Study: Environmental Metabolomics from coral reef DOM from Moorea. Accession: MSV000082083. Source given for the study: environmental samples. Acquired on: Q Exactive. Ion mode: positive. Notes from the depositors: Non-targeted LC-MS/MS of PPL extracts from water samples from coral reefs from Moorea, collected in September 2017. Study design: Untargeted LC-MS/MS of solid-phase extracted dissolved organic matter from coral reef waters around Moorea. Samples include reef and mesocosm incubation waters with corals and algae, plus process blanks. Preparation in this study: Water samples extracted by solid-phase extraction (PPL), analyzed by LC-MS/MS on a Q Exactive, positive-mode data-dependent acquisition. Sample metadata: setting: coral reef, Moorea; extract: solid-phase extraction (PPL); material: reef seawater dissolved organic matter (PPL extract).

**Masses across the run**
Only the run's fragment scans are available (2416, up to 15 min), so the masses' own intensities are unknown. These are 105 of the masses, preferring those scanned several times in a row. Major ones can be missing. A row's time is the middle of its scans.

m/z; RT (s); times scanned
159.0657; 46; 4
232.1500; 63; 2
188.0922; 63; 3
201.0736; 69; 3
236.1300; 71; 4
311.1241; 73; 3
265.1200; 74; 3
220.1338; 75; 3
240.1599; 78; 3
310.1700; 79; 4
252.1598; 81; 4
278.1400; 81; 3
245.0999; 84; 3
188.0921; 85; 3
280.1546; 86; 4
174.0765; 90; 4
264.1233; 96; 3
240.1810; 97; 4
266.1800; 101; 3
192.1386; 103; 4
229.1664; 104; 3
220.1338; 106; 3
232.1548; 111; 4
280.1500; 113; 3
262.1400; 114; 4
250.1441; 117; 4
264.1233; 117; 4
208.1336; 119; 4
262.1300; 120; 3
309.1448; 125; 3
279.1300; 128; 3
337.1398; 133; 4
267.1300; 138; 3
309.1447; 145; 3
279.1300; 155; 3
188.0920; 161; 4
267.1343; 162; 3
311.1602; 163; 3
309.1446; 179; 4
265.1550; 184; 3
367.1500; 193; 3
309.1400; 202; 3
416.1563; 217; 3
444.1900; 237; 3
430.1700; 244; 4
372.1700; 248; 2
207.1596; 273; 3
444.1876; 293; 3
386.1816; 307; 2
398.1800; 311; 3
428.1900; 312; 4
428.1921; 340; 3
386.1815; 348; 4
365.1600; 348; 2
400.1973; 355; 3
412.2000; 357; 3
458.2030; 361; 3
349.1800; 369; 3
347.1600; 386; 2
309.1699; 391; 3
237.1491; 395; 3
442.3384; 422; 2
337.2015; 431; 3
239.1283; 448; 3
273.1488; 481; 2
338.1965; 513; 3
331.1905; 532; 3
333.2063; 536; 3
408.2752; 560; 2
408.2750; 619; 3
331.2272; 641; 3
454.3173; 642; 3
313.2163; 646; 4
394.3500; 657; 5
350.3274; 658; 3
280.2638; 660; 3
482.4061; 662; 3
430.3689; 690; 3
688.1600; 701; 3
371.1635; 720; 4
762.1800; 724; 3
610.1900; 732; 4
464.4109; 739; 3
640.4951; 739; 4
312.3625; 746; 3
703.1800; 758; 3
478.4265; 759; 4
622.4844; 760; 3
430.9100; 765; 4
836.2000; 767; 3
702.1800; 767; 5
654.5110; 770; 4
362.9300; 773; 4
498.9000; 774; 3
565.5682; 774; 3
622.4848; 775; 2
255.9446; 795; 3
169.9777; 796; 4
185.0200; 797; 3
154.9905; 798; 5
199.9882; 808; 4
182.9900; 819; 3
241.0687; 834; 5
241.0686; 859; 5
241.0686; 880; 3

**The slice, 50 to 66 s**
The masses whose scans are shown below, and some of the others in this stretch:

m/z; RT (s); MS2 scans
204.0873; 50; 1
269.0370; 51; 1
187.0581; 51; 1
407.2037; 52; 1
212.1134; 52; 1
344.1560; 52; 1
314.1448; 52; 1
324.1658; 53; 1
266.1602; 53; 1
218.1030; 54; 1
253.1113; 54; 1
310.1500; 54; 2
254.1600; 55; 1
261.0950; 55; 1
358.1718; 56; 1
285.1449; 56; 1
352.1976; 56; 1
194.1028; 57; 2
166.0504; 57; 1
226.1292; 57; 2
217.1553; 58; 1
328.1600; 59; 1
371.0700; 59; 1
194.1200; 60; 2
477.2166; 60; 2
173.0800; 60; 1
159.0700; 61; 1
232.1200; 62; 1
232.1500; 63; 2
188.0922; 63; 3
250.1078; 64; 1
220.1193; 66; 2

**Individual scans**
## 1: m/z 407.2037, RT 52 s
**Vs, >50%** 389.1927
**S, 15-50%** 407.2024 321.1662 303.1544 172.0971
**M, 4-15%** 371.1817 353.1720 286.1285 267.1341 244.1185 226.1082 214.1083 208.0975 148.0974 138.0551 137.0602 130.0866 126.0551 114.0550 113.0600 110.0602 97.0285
Neutral losses: H2O to 389.1927, 2 H2O to 371.1817. Ranked ion formulas (unconfirmed): C17H31N2O9+, score 0.80. If right, neutral C17H30N2O9, [M+H]+. If C17H31N2O9+: peaks explained: 389.1927 C17H29N2O8+, 371.1817 C17H27N2O7+, 353.1720 C17H25N2O6+, 321.1662 C13H25N2O7+, 303.1544 C13H23N2O6+, 286.1285 C13H20NO6+, 244.1185 C11H18NO5+, 226.1082 C11H16NO4+, 214.1083 C10H16NO4+, 208.0975 C11H14NO3+, 172.0971 C8H14NO3+, 148.0974 C6H14NO3+, 138.0551 C7H8NO2+, 137.0602 C8H9O2+, 130.0866 C6H12NO2+, 126.0551 C6H8NO2+, 114.0550 C5H8NO2+, 113.0600 C6H9O2+, 110.0602 C6H8NO+, 97.0285 C5H5O2+.

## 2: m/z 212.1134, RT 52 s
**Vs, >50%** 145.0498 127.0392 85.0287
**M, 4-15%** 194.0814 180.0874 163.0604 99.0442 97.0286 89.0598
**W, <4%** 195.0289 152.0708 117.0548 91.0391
Tentatively Methyl beta-galactoside, COC1OC(CO)C(O)C(O)C1O or a related isomer (C7H14O6, [M+NH4]+). Likely class: Organooxygen compounds.
Peak formulas, by exact mass: m/z 85.0287 C4H5O2+; m/z 89.0598 C4H9O2+; m/z 97.0286 C5H5O2+; m/z 99.0442 C5H7O2+; m/z 127.0392 C6H7O3+; m/z 145.0498 C6H9O4+; m/z 163.0604 C6H11O5+; m/z 180.0874 C6H14NO5+ (CH4O lost)

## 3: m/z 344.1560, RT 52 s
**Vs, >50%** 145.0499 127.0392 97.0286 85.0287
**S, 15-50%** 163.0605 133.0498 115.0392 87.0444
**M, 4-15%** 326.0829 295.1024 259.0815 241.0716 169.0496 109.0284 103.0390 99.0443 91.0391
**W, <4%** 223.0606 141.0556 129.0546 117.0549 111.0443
C12H26NO10+; most likely C12H22O10 as [M+NH4]+. No structure assigned. Likely class: Organooxygen compounds.
Peak formulas, by exact mass: m/z 85.0287 C4H5O2+; m/z 87.0444 C4H7O2+; m/z 91.0391 C3H7O3+; m/z 97.0286 C5H5O2+; m/z 99.0443 C5H7O2+; m/z 103.0390 C4H7O3+; m/z 109.0284 C6H5O2+; m/z 115.0392 C5H7O3+; m/z 127.0392 C6H7O3+; m/z 133.0498 C5H9O4+; m/z 145.0499 C6H9O4+; m/z 163.0605 C6H11O5+; m/z 169.0496 C8H9O4+; m/z 241.0716 C11H13O6+; m/z 259.0815 C11H15O7+; m/z 295.1024 C11H19O9+

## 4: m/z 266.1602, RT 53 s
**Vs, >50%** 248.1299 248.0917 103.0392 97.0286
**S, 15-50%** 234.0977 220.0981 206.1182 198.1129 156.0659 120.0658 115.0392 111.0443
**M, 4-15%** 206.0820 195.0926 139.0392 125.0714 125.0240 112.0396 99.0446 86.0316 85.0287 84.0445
Tentative composition C11H24NO6+. This scan alone may not settle the call.
Peak formulas, by exact mass: m/z 84.0445 C4H6NO+; m/z 85.0287 C4H5O2+; m/z 97.0286 C5H5O2+; m/z 99.0446 C5H7O2+; m/z 103.0392 C4H7O3+; m/z 111.0443 C6H7O2+; m/z 112.0396 C5H6NO2+; m/z 115.0392 C5H7O3+; m/z 120.0658 C4H10NO3+; m/z 125.0240 C6H5O3+; m/z 139.0392 C7H7O3+; m/z 198.1129 C10H16NO3+

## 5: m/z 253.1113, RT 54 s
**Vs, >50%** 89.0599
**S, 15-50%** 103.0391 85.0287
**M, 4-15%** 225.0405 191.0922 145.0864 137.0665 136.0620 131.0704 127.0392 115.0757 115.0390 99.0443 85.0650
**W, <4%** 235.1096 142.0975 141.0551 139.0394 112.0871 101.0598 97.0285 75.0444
Fragments with one fitting formula: 145.0864 C7H13O3+, 131.0704 C6H11O3+, 115.0757 C6H11O2+, 103.0391 C4H7O3+, 89.0599 C4H9O2+, 85.0650 C5H9O+. Often a marker: 89.0599 (polyethylene glycol unit); isomers are possible. Ranked ion formulas (unconfirmed): C10H21O5S+, score 0.09.

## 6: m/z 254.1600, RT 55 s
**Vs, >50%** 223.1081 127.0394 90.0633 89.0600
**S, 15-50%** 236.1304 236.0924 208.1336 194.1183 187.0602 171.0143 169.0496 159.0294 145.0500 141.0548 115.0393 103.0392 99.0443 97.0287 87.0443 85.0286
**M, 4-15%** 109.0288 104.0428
Fragments with one fitting formula: 89.0600 C4H9O2+. Often a marker: 89.0600 (polyethylene glycol unit); isomers are possible.

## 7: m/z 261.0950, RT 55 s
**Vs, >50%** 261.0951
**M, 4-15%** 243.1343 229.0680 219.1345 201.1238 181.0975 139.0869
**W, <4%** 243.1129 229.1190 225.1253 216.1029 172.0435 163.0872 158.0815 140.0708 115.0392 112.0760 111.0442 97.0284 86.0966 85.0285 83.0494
Tentative composition C9H18NaO7+.

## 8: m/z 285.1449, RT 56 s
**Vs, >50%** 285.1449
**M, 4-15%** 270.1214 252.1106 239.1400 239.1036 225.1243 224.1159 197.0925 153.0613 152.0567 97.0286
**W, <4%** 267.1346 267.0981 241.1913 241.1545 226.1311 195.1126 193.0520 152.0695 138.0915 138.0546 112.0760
[M+H]+ of C13H20N2O5, probably Palythene, CC=CNC1=C(OC)C(=NCC(=O)O)CC(O)(CO)C1. Likely class: Carboxylic acids and derivatives.
Peak formulas, by exact mass: m/z 97.0286 C5H5O2+; m/z 112.0760 C6H10NO+; m/z 138.0546 C7H8NO2+; m/z 138.0915 C8H12NO+; m/z 195.1126 C10H15N2O2+ (C3H6O3 lost); m/z 197.0925 C9H13N2O3+ (C4H8O2 lost); m/z 224.1159 C11H16N2O3+•; m/z 225.1243 C11H17N2O3+ (C2H4O2 lost); m/z 226.1311 C11H18N2O3+•; m/z 239.1036 C11H15N2O4+ (C2H6O lost); m/z 239.1400 C12H19N2O3+ (CH2O2 lost); m/z 241.1545 C12H21N2O3+ (CO2 lost); m/z 252.1106 C12H16N2O4+•; m/z 267.1346 C13H19N2O4+ (H2O lost); m/z 270.1214 C12H18N2O5+•; m/z 285.1449 C13H21N2O5+ precursor
Possible structures for C13H20N2O5 [M+H]+ (probability): Palythene, CC=CNC1=C(OC)C(=NCC(=O)O)CC(O)(CO)C1 0.72; something else 0.28

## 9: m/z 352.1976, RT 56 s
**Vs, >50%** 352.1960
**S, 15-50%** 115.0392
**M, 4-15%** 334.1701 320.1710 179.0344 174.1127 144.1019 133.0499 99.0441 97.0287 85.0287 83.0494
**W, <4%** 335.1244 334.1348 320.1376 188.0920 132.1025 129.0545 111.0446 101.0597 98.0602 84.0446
Tentative composition C15H30NO8+. This scan alone may not settle the call.
Peak formulas, by exact mass: m/z 83.0494 C5H7O+; m/z 84.0446 C4H6NO+; m/z 85.0287 C4H5O2+; m/z 97.0287 C5H5O2+; m/z 98.0602 C5H8NO+; m/z 99.0441 C5H7O2+; m/z 101.0597 C5H9O2+; m/z 111.0446 C6H7O2+; m/z 115.0392 C5H7O3+; m/z 129.0545 C6H9O3+; m/z 132.1025 C6H14NO2+; m/z 133.0499 C5H9O4+; m/z 144.1019 C7H14NO2+; m/z 174.1127 C8H16NO3+; m/z 179.0344 C9H7O4+; m/z 188.0920 C8H14NO4+; m/z 320.1710 C14H26NO7+ (CH4O lost); m/z 352.1960 C15H30NO8+ precursor

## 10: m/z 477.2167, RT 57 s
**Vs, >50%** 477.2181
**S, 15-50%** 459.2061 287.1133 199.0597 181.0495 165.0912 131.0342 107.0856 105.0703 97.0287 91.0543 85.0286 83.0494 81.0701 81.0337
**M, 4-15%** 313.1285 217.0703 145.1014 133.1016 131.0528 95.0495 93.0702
Neutral losses: H2O to 459.2061. Fragments with one fitting formula: 145.1014 C11H13+, 133.1016 C10H13+, 131.0342 C5H7O4+, 107.0856 C8H11+, 105.0703 C8H9+, 97.0287 C5H5O2+, 95.0495 C6H7O+, 93.0702 C7H9+, 91.0543 C7H7+, 85.0286 C4H5O2+, 83.0494 C5H7O+, 81.0701 C6H9+, 81.0337 C5H5O+. Often a marker: 91.0543 (benzyl or tropylium); isomers are possible. Ranked ion formulas (unconfirmed): C22H37O9S+, score 0.22.

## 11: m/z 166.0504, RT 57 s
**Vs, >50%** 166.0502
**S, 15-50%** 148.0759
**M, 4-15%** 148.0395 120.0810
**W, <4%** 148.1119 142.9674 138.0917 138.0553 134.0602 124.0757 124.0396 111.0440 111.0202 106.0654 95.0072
Tentative composition C8H8NO3+.

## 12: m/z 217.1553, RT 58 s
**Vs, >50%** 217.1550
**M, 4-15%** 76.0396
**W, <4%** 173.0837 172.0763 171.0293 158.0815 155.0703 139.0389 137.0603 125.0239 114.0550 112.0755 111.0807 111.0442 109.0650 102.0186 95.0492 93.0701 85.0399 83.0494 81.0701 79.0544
Tentative composition C10H21N2O3+.
Peak formulas, by exact mass: m/z 76.0396 C2H6NO2+; m/z 79.0544 C6H7+; m/z 81.0701 C6H9+; m/z 83.0494 C5H7O+; m/z 85.0399 C3H5N2O+; m/z 93.0701 C7H9+; m/z 95.0492 C6H7O+; m/z 102.0186 C3H4NO3+; m/z 109.0650 C7H9O+; m/z 111.0442 C6H7O2+; m/z 111.0807 C7H11O+; m/z 112.0755 C6H10NO+; m/z 114.0550 C5H8NO2+; m/z 158.0815 C7H12NO3+ (C3H9N lost); m/z 217.1550 C10H21N2O3+ precursor

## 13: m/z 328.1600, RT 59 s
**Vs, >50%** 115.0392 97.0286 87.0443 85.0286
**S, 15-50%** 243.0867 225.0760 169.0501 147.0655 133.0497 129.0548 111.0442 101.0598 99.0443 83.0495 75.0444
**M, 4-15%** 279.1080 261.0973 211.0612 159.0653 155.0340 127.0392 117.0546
C12H26NO9+; most likely C12H22O9 as [M+NH4]+. No structure assigned. Likely class: Organooxygen compounds.
Peak formulas, by exact mass: m/z 75.0444 C3H7O2+; m/z 83.0495 C5H7O+; m/z 85.0286 C4H5O2+; m/z 87.0443 C4H7O2+; m/z 97.0286 C5H5O2+; m/z 99.0443 C5H7O2+; m/z 101.0598 C5H9O2+; m/z 111.0442 C6H7O2+; m/z 115.0392 C5H7O3+; m/z 117.0546 C5H9O3+; m/z 127.0392 C6H7O3+; m/z 129.0548 C6H9O3+; m/z 133.0497 C5H9O4+; m/z 147.0655 C6H11O4+; m/z 155.0340 C7H7O4+; m/z 159.0653 C7H11O4+; m/z 169.0501 C8H9O4+; m/z 211.0612 C10H11O5+; m/z 225.0760 C11H13O5+; m/z 243.0867 C11H15O6+; m/z 261.0973 C11H17O7+; m/z 279.1080 C11H19O8+

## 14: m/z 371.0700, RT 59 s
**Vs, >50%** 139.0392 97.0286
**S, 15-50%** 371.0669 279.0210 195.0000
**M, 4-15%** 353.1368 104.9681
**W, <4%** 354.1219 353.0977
Fragments with one fitting formula: 139.0392 C7H7O3+, 97.0286 C5H5O2+.

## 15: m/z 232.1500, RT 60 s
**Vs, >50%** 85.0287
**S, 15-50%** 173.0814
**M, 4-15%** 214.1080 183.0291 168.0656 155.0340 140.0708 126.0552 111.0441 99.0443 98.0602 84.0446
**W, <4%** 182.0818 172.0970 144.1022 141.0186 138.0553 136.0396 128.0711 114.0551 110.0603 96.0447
Fragments with one fitting formula: 84.0446 C4H6NO+.

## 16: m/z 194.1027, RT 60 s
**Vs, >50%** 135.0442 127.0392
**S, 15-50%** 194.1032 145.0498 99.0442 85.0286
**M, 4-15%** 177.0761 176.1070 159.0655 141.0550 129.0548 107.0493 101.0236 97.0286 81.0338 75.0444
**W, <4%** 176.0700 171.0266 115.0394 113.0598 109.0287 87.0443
C7H16NO5+; most likely C7H12O5 as [M+NH4]+. No structure assigned.
Peak formulas, by exact mass: m/z 75.0444 C3H7O2+; m/z 81.0338 C5H5O+; m/z 85.0286 C4H5O2+; m/z 97.0286 C5H5O2+; m/z 99.0442 C5H7O2+; m/z 101.0236 C4H5O3+; m/z 127.0392 C6H7O3+; m/z 129.0548 C6H9O3+; m/z 141.0550 C7H9O3+ (2 H2O + NH3 lost); m/z 145.0498 C6H9O4+; m/z 159.0655 C7H11O4+ (H2O + NH3 lost); m/z 177.0761 C7H13O5+ (NH3 lost); m/z 194.1032 C7H16NO5+ precursor

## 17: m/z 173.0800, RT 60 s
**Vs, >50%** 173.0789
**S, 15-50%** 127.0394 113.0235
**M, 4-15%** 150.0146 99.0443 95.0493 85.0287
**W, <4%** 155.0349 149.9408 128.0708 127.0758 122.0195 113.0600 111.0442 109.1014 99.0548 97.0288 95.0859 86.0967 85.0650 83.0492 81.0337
Neutral losses: C2H4O2 to 113.0600. Fragments with one fitting formula: 128.0708 C6H10NO2+, 127.0758 C7H11O2+, 127.0394 C6H7O3+, 113.0600 C6H9O2+, 113.0235 C5H5O3+, 111.0442 C6H7O2+, 99.0548 C4H7N2O+, 99.0443 C5H7O2+, 97.0288 C5H5O2+, 95.0859 C7H11+, 95.0493 C6H7O+, 85.0650 C5H9O+, 85.0287 C4H5O2+, 83.0492 C5H7O+, 81.0337 C5H5O+.

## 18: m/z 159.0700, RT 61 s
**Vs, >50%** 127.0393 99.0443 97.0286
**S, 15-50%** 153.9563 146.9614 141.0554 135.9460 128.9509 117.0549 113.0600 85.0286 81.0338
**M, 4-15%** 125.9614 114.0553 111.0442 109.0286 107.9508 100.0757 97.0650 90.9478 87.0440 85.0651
Reads as inorganic or metal-containing ion. This scan alone may not settle the call.

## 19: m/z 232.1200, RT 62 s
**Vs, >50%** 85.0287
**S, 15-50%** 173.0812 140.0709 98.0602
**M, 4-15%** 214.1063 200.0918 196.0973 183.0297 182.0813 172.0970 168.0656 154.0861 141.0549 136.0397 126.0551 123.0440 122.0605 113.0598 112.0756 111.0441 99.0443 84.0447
Fragments with one fitting formula: 141.0549 C7H9O3+, 140.0709 C7H10NO2+, 126.0551 C6H8NO2+, 113.0598 C6H9O2+, 111.0441 C6H7O2+, 99.0443 C5H7O2+, 98.0602 C5H8NO+, 85.0287 C4H5O2+, 84.0447 C4H6NO+.

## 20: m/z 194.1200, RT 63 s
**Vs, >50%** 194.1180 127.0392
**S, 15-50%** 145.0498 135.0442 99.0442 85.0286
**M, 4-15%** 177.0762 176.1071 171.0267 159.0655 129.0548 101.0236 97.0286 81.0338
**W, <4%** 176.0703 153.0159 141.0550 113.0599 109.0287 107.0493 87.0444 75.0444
Unassigned.

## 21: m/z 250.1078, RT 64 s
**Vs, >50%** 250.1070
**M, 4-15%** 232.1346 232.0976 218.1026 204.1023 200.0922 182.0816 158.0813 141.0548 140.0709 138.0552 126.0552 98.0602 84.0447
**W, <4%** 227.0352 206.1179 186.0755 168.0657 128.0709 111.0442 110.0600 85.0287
Composition C13H16NO4+; not identified further.
Peak formulas, by exact mass: m/z 84.0447 C4H6NO+; m/z 85.0287 C4H5O2+; m/z 98.0602 C5H8NO+; m/z 110.0600 C6H8NO+; m/z 111.0442 C6H7O2+; m/z 126.0552 C6H8NO2+; m/z 128.0709 C6H10NO2+; m/z 138.0552 C7H8NO2+; m/z 140.0709 C7H10NO2+; m/z 141.0548 C7H9O3+; m/z 158.0813 C7H12NO3+ (C6H4O lost); m/z 168.0657 C8H10NO3+ (C5H6O lost); m/z 182.0816 C9H12NO3+ (C4H4O lost); m/z 186.0755 C8H12NO4+ (C5H4 lost); m/z 200.0922 C9H14NO4+ (C4H2 lost); m/z 204.1023 C12H14NO2+ (CH2O2 lost); m/z 206.1179 C12H16NO2+ (CO2 lost); m/z 232.0976 C13H14NO3+ (H2O lost); m/z 250.1070 C13H16NO4+ precursor

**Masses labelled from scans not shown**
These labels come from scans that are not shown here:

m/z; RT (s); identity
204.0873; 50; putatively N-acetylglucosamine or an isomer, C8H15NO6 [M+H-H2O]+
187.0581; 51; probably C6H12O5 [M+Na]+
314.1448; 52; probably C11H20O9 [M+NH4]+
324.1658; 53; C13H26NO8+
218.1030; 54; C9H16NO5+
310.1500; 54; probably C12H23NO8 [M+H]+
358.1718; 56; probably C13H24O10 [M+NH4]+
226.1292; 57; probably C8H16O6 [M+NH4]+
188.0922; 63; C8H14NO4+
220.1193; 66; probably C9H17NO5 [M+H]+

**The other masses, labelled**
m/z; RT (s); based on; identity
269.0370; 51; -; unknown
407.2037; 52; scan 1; unknown
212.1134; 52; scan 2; tentatively Methyl beta-galactoside or an isomer, C7H14O6 [M+NH4]+
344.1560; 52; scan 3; probably C12H22O10 [M+NH4]+
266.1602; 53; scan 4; tentatively C11H24NO6+
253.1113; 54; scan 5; unknown
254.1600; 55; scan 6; unknown
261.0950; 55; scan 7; tentatively C9H18NaO7+
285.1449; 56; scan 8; likely Palythene, C13H20N2O5 [M+H]+
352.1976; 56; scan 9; tentatively C15H30NO8+
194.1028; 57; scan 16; probably C7H12O5 [M+NH4]+
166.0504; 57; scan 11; tentatively C8H8NO3+
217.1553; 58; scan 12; tentatively C10H21N2O3+
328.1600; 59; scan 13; probably C12H22O9 [M+NH4]+
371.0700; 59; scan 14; unknown
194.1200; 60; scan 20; unknown
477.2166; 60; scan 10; unknown
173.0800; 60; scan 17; unknown
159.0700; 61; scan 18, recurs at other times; probably an inorganic or metal-containing ion (perhaps background, or a peak's tail)
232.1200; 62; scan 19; unknown
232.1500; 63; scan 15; unknown
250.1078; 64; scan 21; C13H16NO4+